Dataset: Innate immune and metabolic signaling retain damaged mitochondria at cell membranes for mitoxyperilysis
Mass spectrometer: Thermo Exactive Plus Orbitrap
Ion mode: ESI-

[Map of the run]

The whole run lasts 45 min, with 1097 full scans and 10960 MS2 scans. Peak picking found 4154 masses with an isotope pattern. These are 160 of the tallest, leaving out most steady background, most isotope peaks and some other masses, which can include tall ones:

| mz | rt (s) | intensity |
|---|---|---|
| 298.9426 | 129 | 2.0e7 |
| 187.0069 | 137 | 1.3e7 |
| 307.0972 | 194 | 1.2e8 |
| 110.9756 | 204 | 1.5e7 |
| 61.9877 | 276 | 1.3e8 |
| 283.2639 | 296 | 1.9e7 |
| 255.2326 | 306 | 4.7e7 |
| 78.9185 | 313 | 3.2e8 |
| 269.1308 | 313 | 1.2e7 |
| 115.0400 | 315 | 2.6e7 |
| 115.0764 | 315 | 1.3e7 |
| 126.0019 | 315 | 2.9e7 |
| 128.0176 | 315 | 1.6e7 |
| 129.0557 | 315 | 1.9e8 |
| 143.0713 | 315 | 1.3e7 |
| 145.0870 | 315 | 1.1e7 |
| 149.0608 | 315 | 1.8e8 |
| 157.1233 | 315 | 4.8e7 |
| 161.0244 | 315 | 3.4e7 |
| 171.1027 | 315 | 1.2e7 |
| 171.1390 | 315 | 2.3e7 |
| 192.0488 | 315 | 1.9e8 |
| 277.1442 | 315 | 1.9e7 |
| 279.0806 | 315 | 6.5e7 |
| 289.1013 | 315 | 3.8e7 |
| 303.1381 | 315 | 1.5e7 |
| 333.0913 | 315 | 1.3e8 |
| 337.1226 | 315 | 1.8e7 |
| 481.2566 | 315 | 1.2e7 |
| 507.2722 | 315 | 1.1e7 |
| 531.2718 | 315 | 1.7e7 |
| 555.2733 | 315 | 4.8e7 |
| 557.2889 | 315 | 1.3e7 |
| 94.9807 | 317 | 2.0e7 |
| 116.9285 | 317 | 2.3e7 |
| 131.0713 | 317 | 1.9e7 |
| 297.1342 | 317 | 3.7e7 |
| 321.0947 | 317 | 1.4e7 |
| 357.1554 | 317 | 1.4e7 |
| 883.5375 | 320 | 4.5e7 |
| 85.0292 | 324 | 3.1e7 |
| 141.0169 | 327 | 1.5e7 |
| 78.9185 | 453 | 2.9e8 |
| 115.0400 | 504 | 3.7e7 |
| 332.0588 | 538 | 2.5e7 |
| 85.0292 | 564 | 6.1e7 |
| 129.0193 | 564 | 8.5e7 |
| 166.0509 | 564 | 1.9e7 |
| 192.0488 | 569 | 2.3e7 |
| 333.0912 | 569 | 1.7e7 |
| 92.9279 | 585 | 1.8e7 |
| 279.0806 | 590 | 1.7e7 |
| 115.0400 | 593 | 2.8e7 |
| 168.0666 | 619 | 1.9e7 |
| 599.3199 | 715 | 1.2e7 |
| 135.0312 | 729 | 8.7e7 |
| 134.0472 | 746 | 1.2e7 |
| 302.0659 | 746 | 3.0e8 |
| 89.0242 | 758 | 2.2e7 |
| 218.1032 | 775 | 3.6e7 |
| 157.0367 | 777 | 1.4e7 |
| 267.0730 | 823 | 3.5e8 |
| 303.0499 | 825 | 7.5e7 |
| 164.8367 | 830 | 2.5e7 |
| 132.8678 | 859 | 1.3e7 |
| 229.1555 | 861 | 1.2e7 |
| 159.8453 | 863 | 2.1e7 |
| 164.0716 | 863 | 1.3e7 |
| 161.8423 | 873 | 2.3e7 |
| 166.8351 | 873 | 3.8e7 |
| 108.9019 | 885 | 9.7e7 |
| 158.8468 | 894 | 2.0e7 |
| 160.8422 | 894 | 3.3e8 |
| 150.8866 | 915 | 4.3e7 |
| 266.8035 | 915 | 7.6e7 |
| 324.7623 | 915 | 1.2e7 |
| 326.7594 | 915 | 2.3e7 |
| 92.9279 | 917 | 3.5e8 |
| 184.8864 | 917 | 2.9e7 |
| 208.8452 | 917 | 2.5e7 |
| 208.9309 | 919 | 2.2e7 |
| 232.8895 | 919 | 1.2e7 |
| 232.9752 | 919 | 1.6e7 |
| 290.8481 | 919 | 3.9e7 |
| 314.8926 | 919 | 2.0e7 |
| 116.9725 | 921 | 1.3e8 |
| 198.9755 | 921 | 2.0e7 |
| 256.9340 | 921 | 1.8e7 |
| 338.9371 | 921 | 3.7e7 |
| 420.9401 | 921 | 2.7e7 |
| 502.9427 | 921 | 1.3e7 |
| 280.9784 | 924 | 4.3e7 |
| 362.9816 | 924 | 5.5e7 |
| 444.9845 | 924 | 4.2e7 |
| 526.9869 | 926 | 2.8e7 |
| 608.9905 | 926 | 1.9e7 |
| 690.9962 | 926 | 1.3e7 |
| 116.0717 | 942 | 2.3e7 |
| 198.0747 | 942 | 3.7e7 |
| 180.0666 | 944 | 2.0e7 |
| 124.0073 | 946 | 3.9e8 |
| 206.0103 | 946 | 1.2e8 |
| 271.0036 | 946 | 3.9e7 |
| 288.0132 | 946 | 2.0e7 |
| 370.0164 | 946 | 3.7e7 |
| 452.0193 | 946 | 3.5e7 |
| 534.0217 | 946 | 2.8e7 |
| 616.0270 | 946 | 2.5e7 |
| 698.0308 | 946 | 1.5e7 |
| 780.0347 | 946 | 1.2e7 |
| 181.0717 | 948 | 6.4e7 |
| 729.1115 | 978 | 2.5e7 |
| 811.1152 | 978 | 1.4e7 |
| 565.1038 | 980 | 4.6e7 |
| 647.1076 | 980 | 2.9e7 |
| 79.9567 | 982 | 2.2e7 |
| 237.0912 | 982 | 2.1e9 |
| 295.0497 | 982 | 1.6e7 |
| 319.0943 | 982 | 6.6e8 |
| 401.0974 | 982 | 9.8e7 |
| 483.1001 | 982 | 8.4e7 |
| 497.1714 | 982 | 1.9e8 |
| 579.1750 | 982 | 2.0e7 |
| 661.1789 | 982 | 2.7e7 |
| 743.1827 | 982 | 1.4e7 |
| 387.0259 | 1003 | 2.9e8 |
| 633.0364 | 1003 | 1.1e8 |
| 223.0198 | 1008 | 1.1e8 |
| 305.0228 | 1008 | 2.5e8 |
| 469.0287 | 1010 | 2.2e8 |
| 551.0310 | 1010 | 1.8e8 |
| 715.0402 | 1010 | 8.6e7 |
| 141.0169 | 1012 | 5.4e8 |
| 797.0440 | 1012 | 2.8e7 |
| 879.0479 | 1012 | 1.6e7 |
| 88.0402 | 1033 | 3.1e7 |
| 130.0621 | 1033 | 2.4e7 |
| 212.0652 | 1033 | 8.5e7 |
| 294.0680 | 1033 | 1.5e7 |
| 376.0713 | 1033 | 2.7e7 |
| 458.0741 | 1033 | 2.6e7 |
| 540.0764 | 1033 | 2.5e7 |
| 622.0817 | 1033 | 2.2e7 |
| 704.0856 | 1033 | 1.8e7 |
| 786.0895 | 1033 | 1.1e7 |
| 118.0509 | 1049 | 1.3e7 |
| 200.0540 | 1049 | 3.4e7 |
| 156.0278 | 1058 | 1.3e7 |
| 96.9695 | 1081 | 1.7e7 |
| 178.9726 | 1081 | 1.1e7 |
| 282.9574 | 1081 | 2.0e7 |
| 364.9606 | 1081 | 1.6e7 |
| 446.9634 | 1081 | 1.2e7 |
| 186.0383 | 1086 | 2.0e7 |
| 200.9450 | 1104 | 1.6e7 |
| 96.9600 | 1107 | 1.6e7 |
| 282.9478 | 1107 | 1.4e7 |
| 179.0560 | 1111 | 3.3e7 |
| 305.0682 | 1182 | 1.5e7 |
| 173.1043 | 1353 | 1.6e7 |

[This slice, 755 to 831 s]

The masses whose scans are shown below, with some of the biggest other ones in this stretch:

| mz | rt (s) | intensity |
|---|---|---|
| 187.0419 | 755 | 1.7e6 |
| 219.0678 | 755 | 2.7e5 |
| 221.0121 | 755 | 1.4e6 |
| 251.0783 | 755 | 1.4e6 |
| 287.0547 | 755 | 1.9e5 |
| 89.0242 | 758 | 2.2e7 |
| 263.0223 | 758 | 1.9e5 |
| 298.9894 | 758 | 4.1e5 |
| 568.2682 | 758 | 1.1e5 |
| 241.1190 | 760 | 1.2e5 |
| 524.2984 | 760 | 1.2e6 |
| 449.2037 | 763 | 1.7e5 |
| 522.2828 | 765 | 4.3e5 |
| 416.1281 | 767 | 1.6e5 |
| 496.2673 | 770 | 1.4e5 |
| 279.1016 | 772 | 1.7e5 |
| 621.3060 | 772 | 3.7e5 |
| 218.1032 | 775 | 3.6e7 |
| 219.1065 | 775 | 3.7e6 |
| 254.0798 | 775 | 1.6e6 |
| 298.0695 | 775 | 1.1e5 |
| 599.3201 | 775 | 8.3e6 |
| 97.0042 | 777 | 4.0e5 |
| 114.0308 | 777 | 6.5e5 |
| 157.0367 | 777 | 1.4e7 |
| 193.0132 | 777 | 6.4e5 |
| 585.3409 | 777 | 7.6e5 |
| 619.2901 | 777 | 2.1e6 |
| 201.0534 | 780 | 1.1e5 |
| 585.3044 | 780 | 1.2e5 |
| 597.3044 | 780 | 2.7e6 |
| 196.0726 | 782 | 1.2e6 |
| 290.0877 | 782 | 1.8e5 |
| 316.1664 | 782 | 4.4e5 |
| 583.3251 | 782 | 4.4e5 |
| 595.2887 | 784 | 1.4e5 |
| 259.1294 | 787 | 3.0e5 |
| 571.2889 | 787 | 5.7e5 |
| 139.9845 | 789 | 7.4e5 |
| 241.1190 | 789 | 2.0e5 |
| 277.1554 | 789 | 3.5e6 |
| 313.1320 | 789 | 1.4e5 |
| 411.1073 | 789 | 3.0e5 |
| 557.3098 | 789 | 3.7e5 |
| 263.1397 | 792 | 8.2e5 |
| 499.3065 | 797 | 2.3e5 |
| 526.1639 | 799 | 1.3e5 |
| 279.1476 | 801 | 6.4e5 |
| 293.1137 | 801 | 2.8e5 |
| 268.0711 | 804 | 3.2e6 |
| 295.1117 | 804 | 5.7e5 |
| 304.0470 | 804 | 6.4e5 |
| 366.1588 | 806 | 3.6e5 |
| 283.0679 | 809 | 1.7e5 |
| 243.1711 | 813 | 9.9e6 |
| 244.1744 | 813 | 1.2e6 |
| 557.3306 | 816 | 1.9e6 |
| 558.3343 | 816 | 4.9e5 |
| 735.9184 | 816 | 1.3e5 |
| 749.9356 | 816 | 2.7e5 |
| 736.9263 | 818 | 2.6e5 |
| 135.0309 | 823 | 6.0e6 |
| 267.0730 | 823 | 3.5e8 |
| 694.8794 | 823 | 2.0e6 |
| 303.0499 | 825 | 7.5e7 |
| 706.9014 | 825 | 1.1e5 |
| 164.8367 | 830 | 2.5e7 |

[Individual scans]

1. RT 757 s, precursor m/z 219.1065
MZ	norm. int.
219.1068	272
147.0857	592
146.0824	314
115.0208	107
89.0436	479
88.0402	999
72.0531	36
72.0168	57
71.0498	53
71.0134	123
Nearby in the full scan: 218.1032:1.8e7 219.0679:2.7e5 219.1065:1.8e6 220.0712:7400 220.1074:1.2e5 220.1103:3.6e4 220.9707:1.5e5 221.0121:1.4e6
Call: Likely pantothenic acid, CC(C)(CO)C(O)C(=O)NCCC(=O)O (C9H17NO5, [M-H]-). What was isolated is the M+1 isotope of that ion. Confidence 0.89.

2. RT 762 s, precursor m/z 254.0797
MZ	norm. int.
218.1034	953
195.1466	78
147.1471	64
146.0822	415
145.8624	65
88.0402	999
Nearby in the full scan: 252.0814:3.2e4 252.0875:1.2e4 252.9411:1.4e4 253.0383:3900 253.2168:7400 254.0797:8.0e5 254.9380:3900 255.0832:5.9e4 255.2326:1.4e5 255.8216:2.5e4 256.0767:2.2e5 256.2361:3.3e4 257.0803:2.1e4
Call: [M+Cl]- of C9H17NO5: pantothenic acid, CC(C)(CO)C(O)C(=O)NCCC(=O)O. Confidence 0.96. Class: Organooxygen compounds.
Peak assignments: 218.1034: C9H16NO5- (HCl lost) | 146.0822: C6H12NO3- (piece *NC(=O)C(O)C(C)(C)CO) | 88.0402: C3H6NO2- (C6H11ClO3 lost)
Structure candidates for C9H17NO5 [M+Cl]-, most likely first: 0.96 pantothenic acid, CC(C)(CO)C(O)C(=O)NCCC(=O)O | 0.04 not listed

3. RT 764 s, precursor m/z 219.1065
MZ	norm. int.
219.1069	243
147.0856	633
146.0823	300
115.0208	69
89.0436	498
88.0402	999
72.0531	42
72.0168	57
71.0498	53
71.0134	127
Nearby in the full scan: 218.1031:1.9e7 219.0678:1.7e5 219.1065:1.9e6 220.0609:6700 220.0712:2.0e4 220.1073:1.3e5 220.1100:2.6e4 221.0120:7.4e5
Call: Likely pantothenic acid, CC(C)(CO)C(O)C(=O)NCCC(=O)O (C9H17NO5, [M-H]-). Confidence 0.89. Class: Organooxygen compounds. What was isolated is the M+1 isotope of that ion.

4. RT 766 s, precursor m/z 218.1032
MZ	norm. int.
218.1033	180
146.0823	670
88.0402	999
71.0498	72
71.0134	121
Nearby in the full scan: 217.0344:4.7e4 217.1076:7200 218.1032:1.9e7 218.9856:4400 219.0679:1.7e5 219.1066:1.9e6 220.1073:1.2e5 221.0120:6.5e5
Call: Elutes with scan 2, and together they fit one molecule, C9H17NO5, as [M+Cl]- there and [M-H]- here. pantothenic acid, C9H17NO5, [M-H]-, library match (level 2). SMILES CC(C)(CO)C(O)C(=O)NCCC(=O)O.
Peak assignments: 218.1033: precursor | 146.0823: C6H12NO3- (piece *NC(=O)C(O)C(C)(C)CO) | 88.0402: C3H6NO2- (C6H10O3 lost) | 71.0498: C4H7O- (piece *C(C)(C)CO) | 71.0134: C3H3O2- (C6H13NO3 lost)

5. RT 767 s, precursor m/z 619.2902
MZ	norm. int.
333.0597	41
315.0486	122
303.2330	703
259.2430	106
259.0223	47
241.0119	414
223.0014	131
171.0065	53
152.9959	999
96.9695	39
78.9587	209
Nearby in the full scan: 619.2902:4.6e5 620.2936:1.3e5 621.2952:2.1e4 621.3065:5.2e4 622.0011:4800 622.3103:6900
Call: lysophosphatidylinositol; LPI 20:4; C29H49O12P; [M-H]-. The chain is known only by its carbons and double bonds.
Peak assignments: 333.0597: C9H18O11P- | 315.0486: C9H16O10P- | 303.2330: C20H31O2- | 259.2430: C19H31- | 259.0223: C6H12O9P- | 241.0119: C6H10O8P- | 223.0014: C6H8O7P- | 171.0065: C3H8O6P- | 152.9959: C3H6O5P- | 78.9587: O3P-

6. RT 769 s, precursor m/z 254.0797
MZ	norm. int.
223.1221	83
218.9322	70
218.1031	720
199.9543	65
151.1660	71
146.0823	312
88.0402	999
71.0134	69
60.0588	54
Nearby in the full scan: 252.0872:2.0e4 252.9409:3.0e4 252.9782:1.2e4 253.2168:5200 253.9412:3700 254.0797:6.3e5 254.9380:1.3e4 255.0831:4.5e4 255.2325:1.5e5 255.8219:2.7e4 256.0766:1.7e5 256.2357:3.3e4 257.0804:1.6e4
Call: [M+Cl]- of C9H17NO5: pantothenic acid, CC(C)(CO)C(O)C(=O)NCCC(=O)O. Confidence 0.95.
Peak assignments: 218.1031: C9H16NO5- (HCl lost) | 146.0823: C6H12NO3- (piece *NC(=O)C(O)C(C)(C)CO) | 88.0402: C3H6NO2- (C6H11ClO3 lost) | 71.0134: C3H3O2- (C6H14ClNO3 lost)
Structure candidates for C9H17NO5 [M+Cl]-, most likely first: 0.95 pantothenic acid, CC(C)(CO)C(O)C(=O)NCCC(=O)O | 0.05 not listed

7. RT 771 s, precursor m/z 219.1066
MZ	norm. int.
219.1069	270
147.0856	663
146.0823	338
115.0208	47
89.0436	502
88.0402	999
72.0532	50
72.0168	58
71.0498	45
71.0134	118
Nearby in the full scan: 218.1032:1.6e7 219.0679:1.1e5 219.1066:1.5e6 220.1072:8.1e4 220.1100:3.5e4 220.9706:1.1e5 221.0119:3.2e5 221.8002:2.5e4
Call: [M-H]- of C9H17NO5: pantothenic acid, CC(C)(CO)C(O)C(=O)NCCC(=O)O. Confidence 0.90. Class: Organooxygen compounds. What was isolated is the M+1 isotope of that ion.

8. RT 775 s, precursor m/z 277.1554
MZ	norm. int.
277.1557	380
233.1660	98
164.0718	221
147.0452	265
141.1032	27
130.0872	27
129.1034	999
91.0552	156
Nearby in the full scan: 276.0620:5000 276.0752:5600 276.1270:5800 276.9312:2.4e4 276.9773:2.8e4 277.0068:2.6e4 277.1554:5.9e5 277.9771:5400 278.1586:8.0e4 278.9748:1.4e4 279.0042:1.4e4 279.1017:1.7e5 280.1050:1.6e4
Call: The ion is C15H21N2O3-. Confidence 1.00.
Peak assignments: 277.1557: precursor | 233.1660: C14H21N2O- (CO2 lost) | 164.0718: C9H10NO2- (C6H11NO lost) | 147.0452: C9H7O2- (C6H14N2O lost) | 129.1034: C6H13N2O- (C9H8O2 lost) | 91.0552: C7H7- (C8H14N2O3 lost)

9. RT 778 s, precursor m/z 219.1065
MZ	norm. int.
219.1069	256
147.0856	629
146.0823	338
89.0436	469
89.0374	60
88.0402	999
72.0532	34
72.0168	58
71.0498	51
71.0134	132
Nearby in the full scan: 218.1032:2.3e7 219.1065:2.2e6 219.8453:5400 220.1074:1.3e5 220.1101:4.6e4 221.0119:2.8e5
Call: Likely pantothenic acid, CC(C)(CO)C(O)C(=O)NCCC(=O)O (C9H17NO5, [M-H]-). Confidence 0.89. Class: Organooxygen compounds. What was isolated is the M+1 isotope of that ion.

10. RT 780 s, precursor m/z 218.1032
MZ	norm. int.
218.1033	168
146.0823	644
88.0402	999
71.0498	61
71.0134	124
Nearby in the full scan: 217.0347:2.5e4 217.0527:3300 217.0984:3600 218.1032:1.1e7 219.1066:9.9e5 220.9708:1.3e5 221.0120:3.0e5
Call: This mass peaks at the same time as that of scan 2, and the two masses fit one molecule, C9H17NO5, as [M+Cl]- there and [M-H]- here. [M-H]-, C9H17NO5, CC(C)(CO)C(O)C(=O)NCCC(=O)O, pantothenic acid [level 2].
Peak assignments: 218.1033: precursor | 146.0823: C6H12NO3- (piece *NC(=O)C(O)C(C)(C)CO) | 88.0402: C3H6NO2- (C6H10O3 lost) | 71.0498: C4H7O- (piece *C(C)(C)CO) | 71.0134: C3H3O2- (C6H13NO3 lost)

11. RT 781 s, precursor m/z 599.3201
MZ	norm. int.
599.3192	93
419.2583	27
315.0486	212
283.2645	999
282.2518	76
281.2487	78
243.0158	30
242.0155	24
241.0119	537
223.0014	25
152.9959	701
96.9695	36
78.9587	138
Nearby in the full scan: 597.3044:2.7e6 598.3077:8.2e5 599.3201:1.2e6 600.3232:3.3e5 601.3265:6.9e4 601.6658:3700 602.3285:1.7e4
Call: Lipid: LPI 18:0 (C27H53O12P, [M-H]-).
Peak assignments: 599.3192: precursor | 315.0486: C9H16O10P- | 283.2645: C18H35O2- | 281.2487: C18H33O2- | 241.0119: C6H10O8P- | 152.9959: C3H6O5P- | 78.9587: O3P-

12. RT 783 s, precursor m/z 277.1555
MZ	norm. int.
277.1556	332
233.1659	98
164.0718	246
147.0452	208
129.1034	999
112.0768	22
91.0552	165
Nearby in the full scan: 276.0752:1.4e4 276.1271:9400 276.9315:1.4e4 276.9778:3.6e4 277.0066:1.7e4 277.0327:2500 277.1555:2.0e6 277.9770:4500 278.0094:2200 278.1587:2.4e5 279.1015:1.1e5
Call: The ion is C15H21N2O3-. Confidence 1.00.
Peak assignments: 277.1556: precursor | 233.1659: C14H21N2O- (CO2 lost) | 164.0718: C9H10NO2- (C6H11NO lost) | 147.0452: C9H7O2- (C6H14N2O lost) | 129.1034: C6H13N2O- (C9H8O2 lost) | 91.0552: C7H7- (C8H14N2O3 lost)

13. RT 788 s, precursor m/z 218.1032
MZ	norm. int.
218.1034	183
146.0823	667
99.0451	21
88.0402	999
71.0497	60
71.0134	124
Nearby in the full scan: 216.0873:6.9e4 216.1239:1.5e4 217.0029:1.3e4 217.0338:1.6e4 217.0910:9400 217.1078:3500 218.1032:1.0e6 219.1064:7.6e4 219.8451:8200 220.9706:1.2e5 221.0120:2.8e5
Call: This mass peaks at the same time as that of scan 2, and the two masses fit one molecule, C9H17NO5, as [M+Cl]- there and [M-H]- here. pantothenic acid, C9H17NO5, [M-H]-, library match (level 2). SMILES CC(C)(CO)C(O)C(=O)NCCC(=O)O No standard was run, so an isomer is possible.
Peak assignments: 218.1034: precursor | 146.0823: C6H12NO3- (piece *NC(=O)C(O)C(C)(C)CO) | 99.0451: C5H7O2- (C4H9NO3 lost) | 88.0402: C3H6NO2- (C6H10O3 lost) | 71.0497: C4H7O- (piece *C(C)(C)CO) | 71.0134: C3H3O2- (C6H13NO3 lost)

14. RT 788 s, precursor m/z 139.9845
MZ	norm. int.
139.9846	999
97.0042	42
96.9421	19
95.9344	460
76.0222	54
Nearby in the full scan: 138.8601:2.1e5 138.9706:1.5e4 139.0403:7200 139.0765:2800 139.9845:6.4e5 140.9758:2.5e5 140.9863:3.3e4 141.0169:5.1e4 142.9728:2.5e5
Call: Tentatively [hydroxysulfonothioyl(methyl)amino]methane, CN(C)S(=O)(O)=S (C2H7NO2S2, [M-H]-). Confidence 0.51.
Peak assignments: 139.9846: precursor | 96.9421: HO2S2- (C2H5N lost) | 76.0222: C2H6NS- (O2S lost)
Structure candidates for C2H7NO2S2 [M-H]-, most likely first: 0.51 [hydroxysulfonothioyl(methyl)amino]methane, CN(C)S(=O)(O)=S | 0.12 Thiotaurine, NCCS(=O)(O)=S | 0.04 (hydroxysulfonothioylamino)ethane, CCNS(=O)(O)=S | 0.33 not listed

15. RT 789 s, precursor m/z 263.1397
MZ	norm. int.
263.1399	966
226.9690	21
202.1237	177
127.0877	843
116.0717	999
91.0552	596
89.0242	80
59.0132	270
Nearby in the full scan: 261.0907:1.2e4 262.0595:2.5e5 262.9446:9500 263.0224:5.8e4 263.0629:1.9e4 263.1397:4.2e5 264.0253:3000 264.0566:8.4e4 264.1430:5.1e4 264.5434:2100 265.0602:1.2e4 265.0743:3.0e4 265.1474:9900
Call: [M-H]- of C14H20N2O3; probably Phenylalanylvaline, CC(C)C(NC(=O)C(N)Cc1ccccc1)C(=O)O or a near isomer. Confidence 0.88.
Peak assignments: 263.1399: precursor | 202.1237: C13H16NO- (CH3NO2 lost) | 127.0877: C6H11N2O- (C8H8O2 lost) | 116.0717: C5H10NO2- (C9H9NO lost) | 91.0552: C7H7- (C7H12N2O3 lost) | 89.0242: C3H5O3- (C11H14N2 lost) | 59.0132: C2H3O2-

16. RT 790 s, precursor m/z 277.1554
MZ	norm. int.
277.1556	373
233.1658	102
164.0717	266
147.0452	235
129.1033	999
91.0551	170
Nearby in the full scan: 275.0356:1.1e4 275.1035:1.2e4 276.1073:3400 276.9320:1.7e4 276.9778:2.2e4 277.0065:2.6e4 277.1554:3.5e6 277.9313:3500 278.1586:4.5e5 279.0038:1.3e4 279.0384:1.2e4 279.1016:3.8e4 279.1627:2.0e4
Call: The ion is C15H21N2O3-. Confidence 1.00.
Peak assignments: 277.1556: precursor | 233.1658: C14H21N2O- (CO2 lost) | 164.0717: C9H10NO2- (C6H11NO lost) | 147.0452: C9H7O2- (C6H14N2O lost) | 129.1033: C6H13N2O- (C9H8O2 lost) | 91.0551: C7H7- (C8H14N2O3 lost)

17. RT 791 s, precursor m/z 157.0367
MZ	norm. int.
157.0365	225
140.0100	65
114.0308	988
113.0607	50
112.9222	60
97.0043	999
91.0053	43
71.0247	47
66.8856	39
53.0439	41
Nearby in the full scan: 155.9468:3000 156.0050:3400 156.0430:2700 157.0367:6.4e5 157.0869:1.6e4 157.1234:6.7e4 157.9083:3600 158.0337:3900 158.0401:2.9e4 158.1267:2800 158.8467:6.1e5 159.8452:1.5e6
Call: [M-H]- of C4H6N4O3: Allantoin, NC(=O)NC1N=C(O)N=C1O. Confidence 0.95.
Peak assignments: 157.0365: precursor | 140.0100: C4H2N3O3- (NH3 lost) | 114.0308: C3H4N3O2- (HNCO lost) | 97.0043: C3HN2O2- (CH4N2O lost) | 71.0247: C2H3N2O- (C2H2N2O2 lost)
Structure candidates for C4H6N4O3 [M-H]-, most likely first: 0.95 Allantoin, NC(=O)NC1N=C(O)N=C1O | 0.05 not listed

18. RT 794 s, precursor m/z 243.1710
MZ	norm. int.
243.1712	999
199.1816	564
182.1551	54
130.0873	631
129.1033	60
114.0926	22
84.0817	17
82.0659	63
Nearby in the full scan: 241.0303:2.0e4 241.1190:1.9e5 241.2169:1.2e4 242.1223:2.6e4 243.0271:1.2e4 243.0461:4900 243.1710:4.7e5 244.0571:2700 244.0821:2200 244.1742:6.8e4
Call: C12H23N2O3-; most likely C12H24N2O3 as [M-H]-. No structure assigned. Confidence 1.00.
Peak assignments: 243.1712: precursor | 199.1816: C11H23N2O- (CO2 lost) | 182.1551: C11H20NO- (CH3NO2 lost) | 130.0873: C6H12NO2- (C6H11NO lost) | 129.1033: C6H13N2O- (C6H10O2 lost) | 82.0659: C5H8N- (C7H15NO3 lost)

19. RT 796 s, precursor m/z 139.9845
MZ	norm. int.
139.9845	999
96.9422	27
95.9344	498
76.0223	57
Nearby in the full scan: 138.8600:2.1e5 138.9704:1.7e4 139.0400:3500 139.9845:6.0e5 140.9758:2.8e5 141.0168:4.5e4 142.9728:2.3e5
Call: Tentatively [hydroxysulfonothioyl(methyl)amino]methane, CN(C)S(=O)(O)=S (C2H7NO2S2, [M-H]-). Confidence 0.51.
Peak assignments: 139.9845: precursor | 96.9422: HO2S2- (C2H5N lost) | 76.0223: C2H6NS- (O2S lost)
Structure candidates for C2H7NO2S2 [M-H]-, most likely first: 0.51 [hydroxysulfonothioyl(methyl)amino]methane, CN(C)S(=O)(O)=S | 0.12 Thiotaurine, NCCS(=O)(O)=S | 0.04 (hydroxysulfonothioylamino)ethane, CCNS(=O)(O)=S | 0.33 not listed

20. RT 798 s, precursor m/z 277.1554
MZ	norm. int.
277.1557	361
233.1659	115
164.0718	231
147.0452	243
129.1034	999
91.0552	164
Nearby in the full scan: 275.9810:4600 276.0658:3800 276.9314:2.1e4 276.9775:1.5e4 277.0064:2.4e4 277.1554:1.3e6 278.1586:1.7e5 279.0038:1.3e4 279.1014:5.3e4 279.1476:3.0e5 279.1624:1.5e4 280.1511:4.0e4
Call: The ion is C15H21N2O3-. Confidence 1.00.
Peak assignments: 277.1557: precursor | 233.1659: C14H21N2O- (CO2 lost) | 164.0718: C9H10NO2- (C6H11NO lost) | 147.0452: C9H7O2- (C6H14N2O lost) | 129.1034: C6H13N2O- (C9H8O2 lost) | 91.0552: C7H7- (C8H14N2O3 lost)

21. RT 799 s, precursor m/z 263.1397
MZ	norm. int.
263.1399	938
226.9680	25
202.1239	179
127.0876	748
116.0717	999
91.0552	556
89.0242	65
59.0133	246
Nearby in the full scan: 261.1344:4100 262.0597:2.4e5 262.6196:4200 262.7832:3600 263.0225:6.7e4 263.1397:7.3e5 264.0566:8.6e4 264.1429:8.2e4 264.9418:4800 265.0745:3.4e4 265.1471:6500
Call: [M-H]- of C14H20N2O3; probably Phenylalanylvaline, CC(C)C(NC(=O)C(N)Cc1ccccc1)C(=O)O or a near isomer. Confidence 0.88.
Peak assignments: 263.1399: precursor | 202.1239: C13H16NO- (CH3NO2 lost) | 127.0876: C6H11N2O- (C8H8O2 lost) | 116.0717: C5H10NO2- (C9H9NO lost) | 91.0552: C7H7- (C7H12N2O3 lost) | 89.0242: C3H5O3- (C11H14N2 lost) | 59.0133: C2H3O2-

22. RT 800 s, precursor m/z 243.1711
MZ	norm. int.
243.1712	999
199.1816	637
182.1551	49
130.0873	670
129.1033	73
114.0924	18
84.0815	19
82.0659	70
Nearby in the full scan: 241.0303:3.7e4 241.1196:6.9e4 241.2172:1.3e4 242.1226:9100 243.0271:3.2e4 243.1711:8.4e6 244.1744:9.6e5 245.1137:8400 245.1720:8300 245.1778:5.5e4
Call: The ion is C12H23N2O3-. Confidence 1.00.
Peak assignments: 243.1712: precursor | 199.1816: C11H23N2O- (CO2 lost) | 182.1551: C11H20NO- (CH3NO2 lost) | 130.0873: C6H12NO2- (C6H11NO lost) | 129.1033: C6H13N2O- (C6H10O2 lost) | 82.0659: C5H8N- (C7H15NO3 lost)

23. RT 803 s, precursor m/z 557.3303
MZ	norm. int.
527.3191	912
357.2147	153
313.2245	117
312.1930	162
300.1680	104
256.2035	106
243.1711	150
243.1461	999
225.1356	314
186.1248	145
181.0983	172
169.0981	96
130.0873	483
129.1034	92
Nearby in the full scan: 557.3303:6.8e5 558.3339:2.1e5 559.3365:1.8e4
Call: C25H45N6O8-; most likely C25H46N6O8 as [M-H]-. No structure assigned. Confidence 0.99.
Peak assignments: 527.3191: C24H43N6O7- (CH2O lost) | 357.2147: C16H29N4O5- | 313.2245: C15H29N4O3- | 312.1930: C15H26N3O4- | 300.1680: C12H22N5O4- | 256.2035: C13H26N3O2- | 243.1711: C12H23N2O3- | 243.1461: C10H19N4O3- | 225.1356: C10H17N4O2- | 186.1248: C8H16N3O2- | 181.0983: C9H13N2O2- | 169.0981: C8H13N2O2- | 130.0873: C6H12NO2- | 129.1034: C6H13N2O-

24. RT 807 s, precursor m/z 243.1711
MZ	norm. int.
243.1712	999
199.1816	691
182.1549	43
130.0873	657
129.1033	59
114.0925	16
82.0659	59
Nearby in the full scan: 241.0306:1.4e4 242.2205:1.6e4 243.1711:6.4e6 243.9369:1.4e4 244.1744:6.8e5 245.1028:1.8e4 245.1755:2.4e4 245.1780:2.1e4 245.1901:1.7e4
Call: The ion is C12H23N2O3-. Confidence 1.00.
Peak assignments: 243.1712: precursor | 199.1816: C11H23N2O- (CO2 lost) | 182.1549: C11H20NO- (CH3NO2 lost) | 130.0873: C6H12NO2- (C6H11NO lost) | 129.1033: C6H13N2O- (C6H10O2 lost) | 82.0659: C5H8N- (C7H15NO3 lost)

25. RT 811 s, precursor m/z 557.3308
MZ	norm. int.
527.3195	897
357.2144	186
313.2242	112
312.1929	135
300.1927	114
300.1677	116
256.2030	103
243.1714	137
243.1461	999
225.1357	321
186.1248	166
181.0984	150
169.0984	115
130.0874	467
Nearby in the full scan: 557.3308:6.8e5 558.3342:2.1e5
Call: C25H45N6O8-; most likely C25H46N6O8 as [M-H]-. No structure assigned. Confidence 0.99.
Peak assignments: 527.3195: C24H43N6O7- (CH2O lost) | 357.2144: C16H29N4O5- | 313.2242: C15H29N4O3- | 312.1929: C15H26N3O4- | 300.1927: C14H26N3O4- | 300.1677: C12H22N5O4- | 256.2030: C13H26N3O2- | 243.1714: C12H23N2O3- | 243.1461: C10H19N4O3- | 225.1357: C10H17N4O2- | 186.1248: C8H16N3O2- | 181.0984: C9H13N2O2- | 169.0984: C8H13N2O2- | 130.0874: C6H12NO2-

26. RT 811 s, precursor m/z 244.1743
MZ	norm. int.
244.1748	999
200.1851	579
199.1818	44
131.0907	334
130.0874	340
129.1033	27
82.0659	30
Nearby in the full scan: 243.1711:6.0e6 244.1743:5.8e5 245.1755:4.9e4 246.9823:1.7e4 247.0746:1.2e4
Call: The ion is C12H23N2O3-. What was isolated is the M+1 isotope of that ion.

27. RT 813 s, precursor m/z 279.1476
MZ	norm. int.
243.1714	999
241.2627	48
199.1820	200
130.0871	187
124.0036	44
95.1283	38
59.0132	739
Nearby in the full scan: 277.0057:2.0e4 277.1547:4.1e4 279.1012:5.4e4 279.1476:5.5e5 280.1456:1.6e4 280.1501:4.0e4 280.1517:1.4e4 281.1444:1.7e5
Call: [M+Cl]- of C12H24N2O3; a weak lead is 2-(2-aminohexanoylamino)-4-methylpentanoic acid, CCCCC(N)C(=O)NC(CC(C)C)C(=O)O or something close to it. Another ion of the same compound would help confirm this. Confidence 0.52.
Peak assignments: 243.1714: C12H23N2O3- (HCl lost) | 199.1820: C11H23N2O- (CHClO2 lost) | 130.0871: C6H12NO2- (C6H12ClNO lost) | 59.0132: C2H3O2-

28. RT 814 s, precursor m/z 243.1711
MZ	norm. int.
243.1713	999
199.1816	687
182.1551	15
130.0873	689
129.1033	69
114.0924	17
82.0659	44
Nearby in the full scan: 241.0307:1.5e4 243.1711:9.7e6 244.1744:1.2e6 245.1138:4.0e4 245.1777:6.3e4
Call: The ion is C12H23N2O3-. Confidence 1.00.
Peak assignments: 243.1713: precursor | 199.1816: C11H23N2O- (CO2 lost) | 130.0873: C6H12NO2- (C6H11NO lost) | 129.1033: C6H13N2O- (C6H10O2 lost) | 82.0659: C5H8N- (C7H15NO3 lost)

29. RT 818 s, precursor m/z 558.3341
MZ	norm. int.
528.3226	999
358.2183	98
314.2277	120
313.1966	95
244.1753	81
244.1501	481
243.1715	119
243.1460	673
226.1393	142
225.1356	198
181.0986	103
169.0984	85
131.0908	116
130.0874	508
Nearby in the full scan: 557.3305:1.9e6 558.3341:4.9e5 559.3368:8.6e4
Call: C25H45N6O8-; most likely C25H46N6O8 as [M-H]-. No structure assigned. What was isolated is the M+1 isotope of that ion. Confidence 0.92.

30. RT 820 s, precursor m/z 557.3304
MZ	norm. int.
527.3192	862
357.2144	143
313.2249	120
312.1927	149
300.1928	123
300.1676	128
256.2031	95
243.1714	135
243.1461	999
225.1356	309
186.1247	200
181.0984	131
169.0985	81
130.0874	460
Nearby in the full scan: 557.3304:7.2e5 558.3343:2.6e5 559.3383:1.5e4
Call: C25H45N6O8-; most likely C25H46N6O8 as [M-H]-. No structure assigned. Confidence 0.99.
Peak assignments: 527.3192: C24H43N6O7- (CH2O lost) | 357.2144: C16H29N4O5- | 313.2249: C15H29N4O3- | 312.1927: C15H26N3O4- | 300.1928: C14H26N3O4- | 300.1676: C12H22N5O4- | 256.2031: C13H26N3O2- | 243.1714: C12H23N2O3- | 243.1461: C10H19N4O3- | 225.1356: C10H17N4O2- | 186.1247: C8H16N3O2- | 181.0984: C9H13N2O2- | 169.0985: C8H13N2O2- | 130.0874: C6H12NO2-

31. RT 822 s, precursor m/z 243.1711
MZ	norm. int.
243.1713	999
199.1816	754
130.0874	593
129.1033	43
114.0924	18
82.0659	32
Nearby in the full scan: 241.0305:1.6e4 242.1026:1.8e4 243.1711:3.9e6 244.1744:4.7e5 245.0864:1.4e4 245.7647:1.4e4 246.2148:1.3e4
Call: C12H23N2O3-; most likely C12H24N2O3 as [M-H]-. No structure assigned. Confidence 1.00. Class: Carboxylic acids and derivatives.
Peak assignments: 243.1713: precursor | 199.1816: C11H23N2O- (CO2 lost) | 130.0874: C6H12NO2- (C6H11NO lost) | 129.1033: C6H13N2O- (C6H10O2 lost) | 82.0659: C5H8N- (C7H15NO3 lost)

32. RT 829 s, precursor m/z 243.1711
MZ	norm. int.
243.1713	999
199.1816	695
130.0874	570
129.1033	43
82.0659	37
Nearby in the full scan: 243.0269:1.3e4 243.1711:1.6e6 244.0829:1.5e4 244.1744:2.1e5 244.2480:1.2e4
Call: C12H23N2O3-; most likely C12H24N2O3 as [M-H]-. No structure assigned. Confidence 1.00.
Peak assignments: 243.1713: precursor | 199.1816: C11H23N2O- (CO2 lost) | 130.0874: C6H12NO2- (C6H11NO lost) | 129.1033: C6H13N2O- (C6H10O2 lost) | 82.0659: C5H8N- (C7H15NO3 lost)

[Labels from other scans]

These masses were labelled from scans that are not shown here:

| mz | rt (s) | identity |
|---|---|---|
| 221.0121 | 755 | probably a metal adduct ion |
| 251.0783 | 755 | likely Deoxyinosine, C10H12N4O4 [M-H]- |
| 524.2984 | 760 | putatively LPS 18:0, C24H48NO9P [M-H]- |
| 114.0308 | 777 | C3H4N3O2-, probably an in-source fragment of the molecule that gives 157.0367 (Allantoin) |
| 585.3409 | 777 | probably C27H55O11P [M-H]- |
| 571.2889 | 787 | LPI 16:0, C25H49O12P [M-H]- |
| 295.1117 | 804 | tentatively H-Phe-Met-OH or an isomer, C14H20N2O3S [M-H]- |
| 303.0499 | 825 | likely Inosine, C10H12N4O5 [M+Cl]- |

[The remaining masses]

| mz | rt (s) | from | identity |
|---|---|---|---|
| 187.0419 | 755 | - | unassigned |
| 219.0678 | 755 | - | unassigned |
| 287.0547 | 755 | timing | probably [M+Cl]- of the molecule that gives 251.0783 (likely Deoxyinosine) |
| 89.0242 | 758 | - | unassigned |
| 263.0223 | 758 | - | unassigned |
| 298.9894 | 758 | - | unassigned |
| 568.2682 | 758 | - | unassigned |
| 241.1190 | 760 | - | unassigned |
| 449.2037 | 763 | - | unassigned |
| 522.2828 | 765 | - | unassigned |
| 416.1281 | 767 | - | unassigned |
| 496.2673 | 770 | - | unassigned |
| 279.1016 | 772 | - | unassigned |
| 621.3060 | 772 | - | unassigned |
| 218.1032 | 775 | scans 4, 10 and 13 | putatively pantothenic acid, C9H17NO5 [M-H]- |
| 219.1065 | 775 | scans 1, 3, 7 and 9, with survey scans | probably an isotope peak of 218.1032 |
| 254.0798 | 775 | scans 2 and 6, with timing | probably [M+Cl]- of the molecule that gives 218.1032 (putatively pantothenic acid) |
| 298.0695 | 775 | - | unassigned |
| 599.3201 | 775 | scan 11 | LPI 18:0, C27H53O12P [M-H]- |
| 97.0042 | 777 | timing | probably an in-source fragment of the molecule that gives 157.0367 (Allantoin) |
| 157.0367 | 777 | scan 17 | Allantoin, C4H6N4O3 [M-H]- |
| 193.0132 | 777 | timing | probably [M+Cl]- of the molecule that gives 157.0367 (Allantoin) |
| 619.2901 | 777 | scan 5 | LPI 20:4, C29H49O12P [M-H]- |
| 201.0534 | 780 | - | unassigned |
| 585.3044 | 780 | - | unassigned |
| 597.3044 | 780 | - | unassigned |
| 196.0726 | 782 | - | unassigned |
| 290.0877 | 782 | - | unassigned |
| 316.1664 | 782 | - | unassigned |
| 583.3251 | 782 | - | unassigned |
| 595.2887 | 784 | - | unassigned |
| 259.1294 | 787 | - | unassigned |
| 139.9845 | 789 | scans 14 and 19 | tentatively [hydroxysulfonothioyl(methyl)amino]methane, C2H7NO2S2 [M-H]- |
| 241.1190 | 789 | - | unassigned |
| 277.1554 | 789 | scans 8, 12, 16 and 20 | C15H21N2O3- |
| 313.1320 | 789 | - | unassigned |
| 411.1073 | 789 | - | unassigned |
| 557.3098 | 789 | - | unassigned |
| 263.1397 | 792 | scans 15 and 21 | likely Phenylalanylvaline or an isomer, C14H20N2O3 [M-H]- |
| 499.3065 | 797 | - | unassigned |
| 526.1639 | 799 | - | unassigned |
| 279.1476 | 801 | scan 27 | tentatively 2-(2-aminohexanoylamino)-4-methylpentanoic acid or an isomer, C12H24N2O3 [M+Cl]- |
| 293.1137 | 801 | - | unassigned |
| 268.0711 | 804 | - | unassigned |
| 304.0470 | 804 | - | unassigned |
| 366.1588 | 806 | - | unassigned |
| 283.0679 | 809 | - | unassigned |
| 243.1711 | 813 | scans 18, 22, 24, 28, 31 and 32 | probably C12H24N2O3 [M-H]- |
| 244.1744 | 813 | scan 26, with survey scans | probably an isotope peak of 243.1711 |
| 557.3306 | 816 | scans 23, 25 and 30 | probably C25H46N6O8 [M-H]- |
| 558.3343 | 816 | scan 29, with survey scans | probably an isotope peak of 557.3306 |
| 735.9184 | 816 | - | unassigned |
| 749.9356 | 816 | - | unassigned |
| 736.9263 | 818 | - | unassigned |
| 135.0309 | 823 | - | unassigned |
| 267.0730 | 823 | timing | probably [M-H]- of the molecule that gives 303.0499 (likely Inosine) |
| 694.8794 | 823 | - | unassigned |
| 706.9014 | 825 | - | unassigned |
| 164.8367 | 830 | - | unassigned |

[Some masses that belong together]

- At 755 s, 2 masses probably come from one molecule, likely Deoxyinosine (C10H12N4O4): 251.0783 [M-H]- and 287.0547 [M+Cl]-.
- At 775 s, 2 masses probably come from one molecule, putatively pantothenic acid (C9H17NO5): 218.1032 [M-H]- and 254.0798 [M+Cl]-.
- At 777 s, 4 masses probably come from one molecule, Allantoin (C4H6N4O3): 157.0367 [M-H]-, 193.0132 [M+Cl]-, 97.0042 fragment and 114.0308 fragment.
- At 825 s, 2 masses probably come from one molecule, likely Inosine (C10H12N4O5): 303.0499 [M+Cl]- and 267.0730 [M-H]-.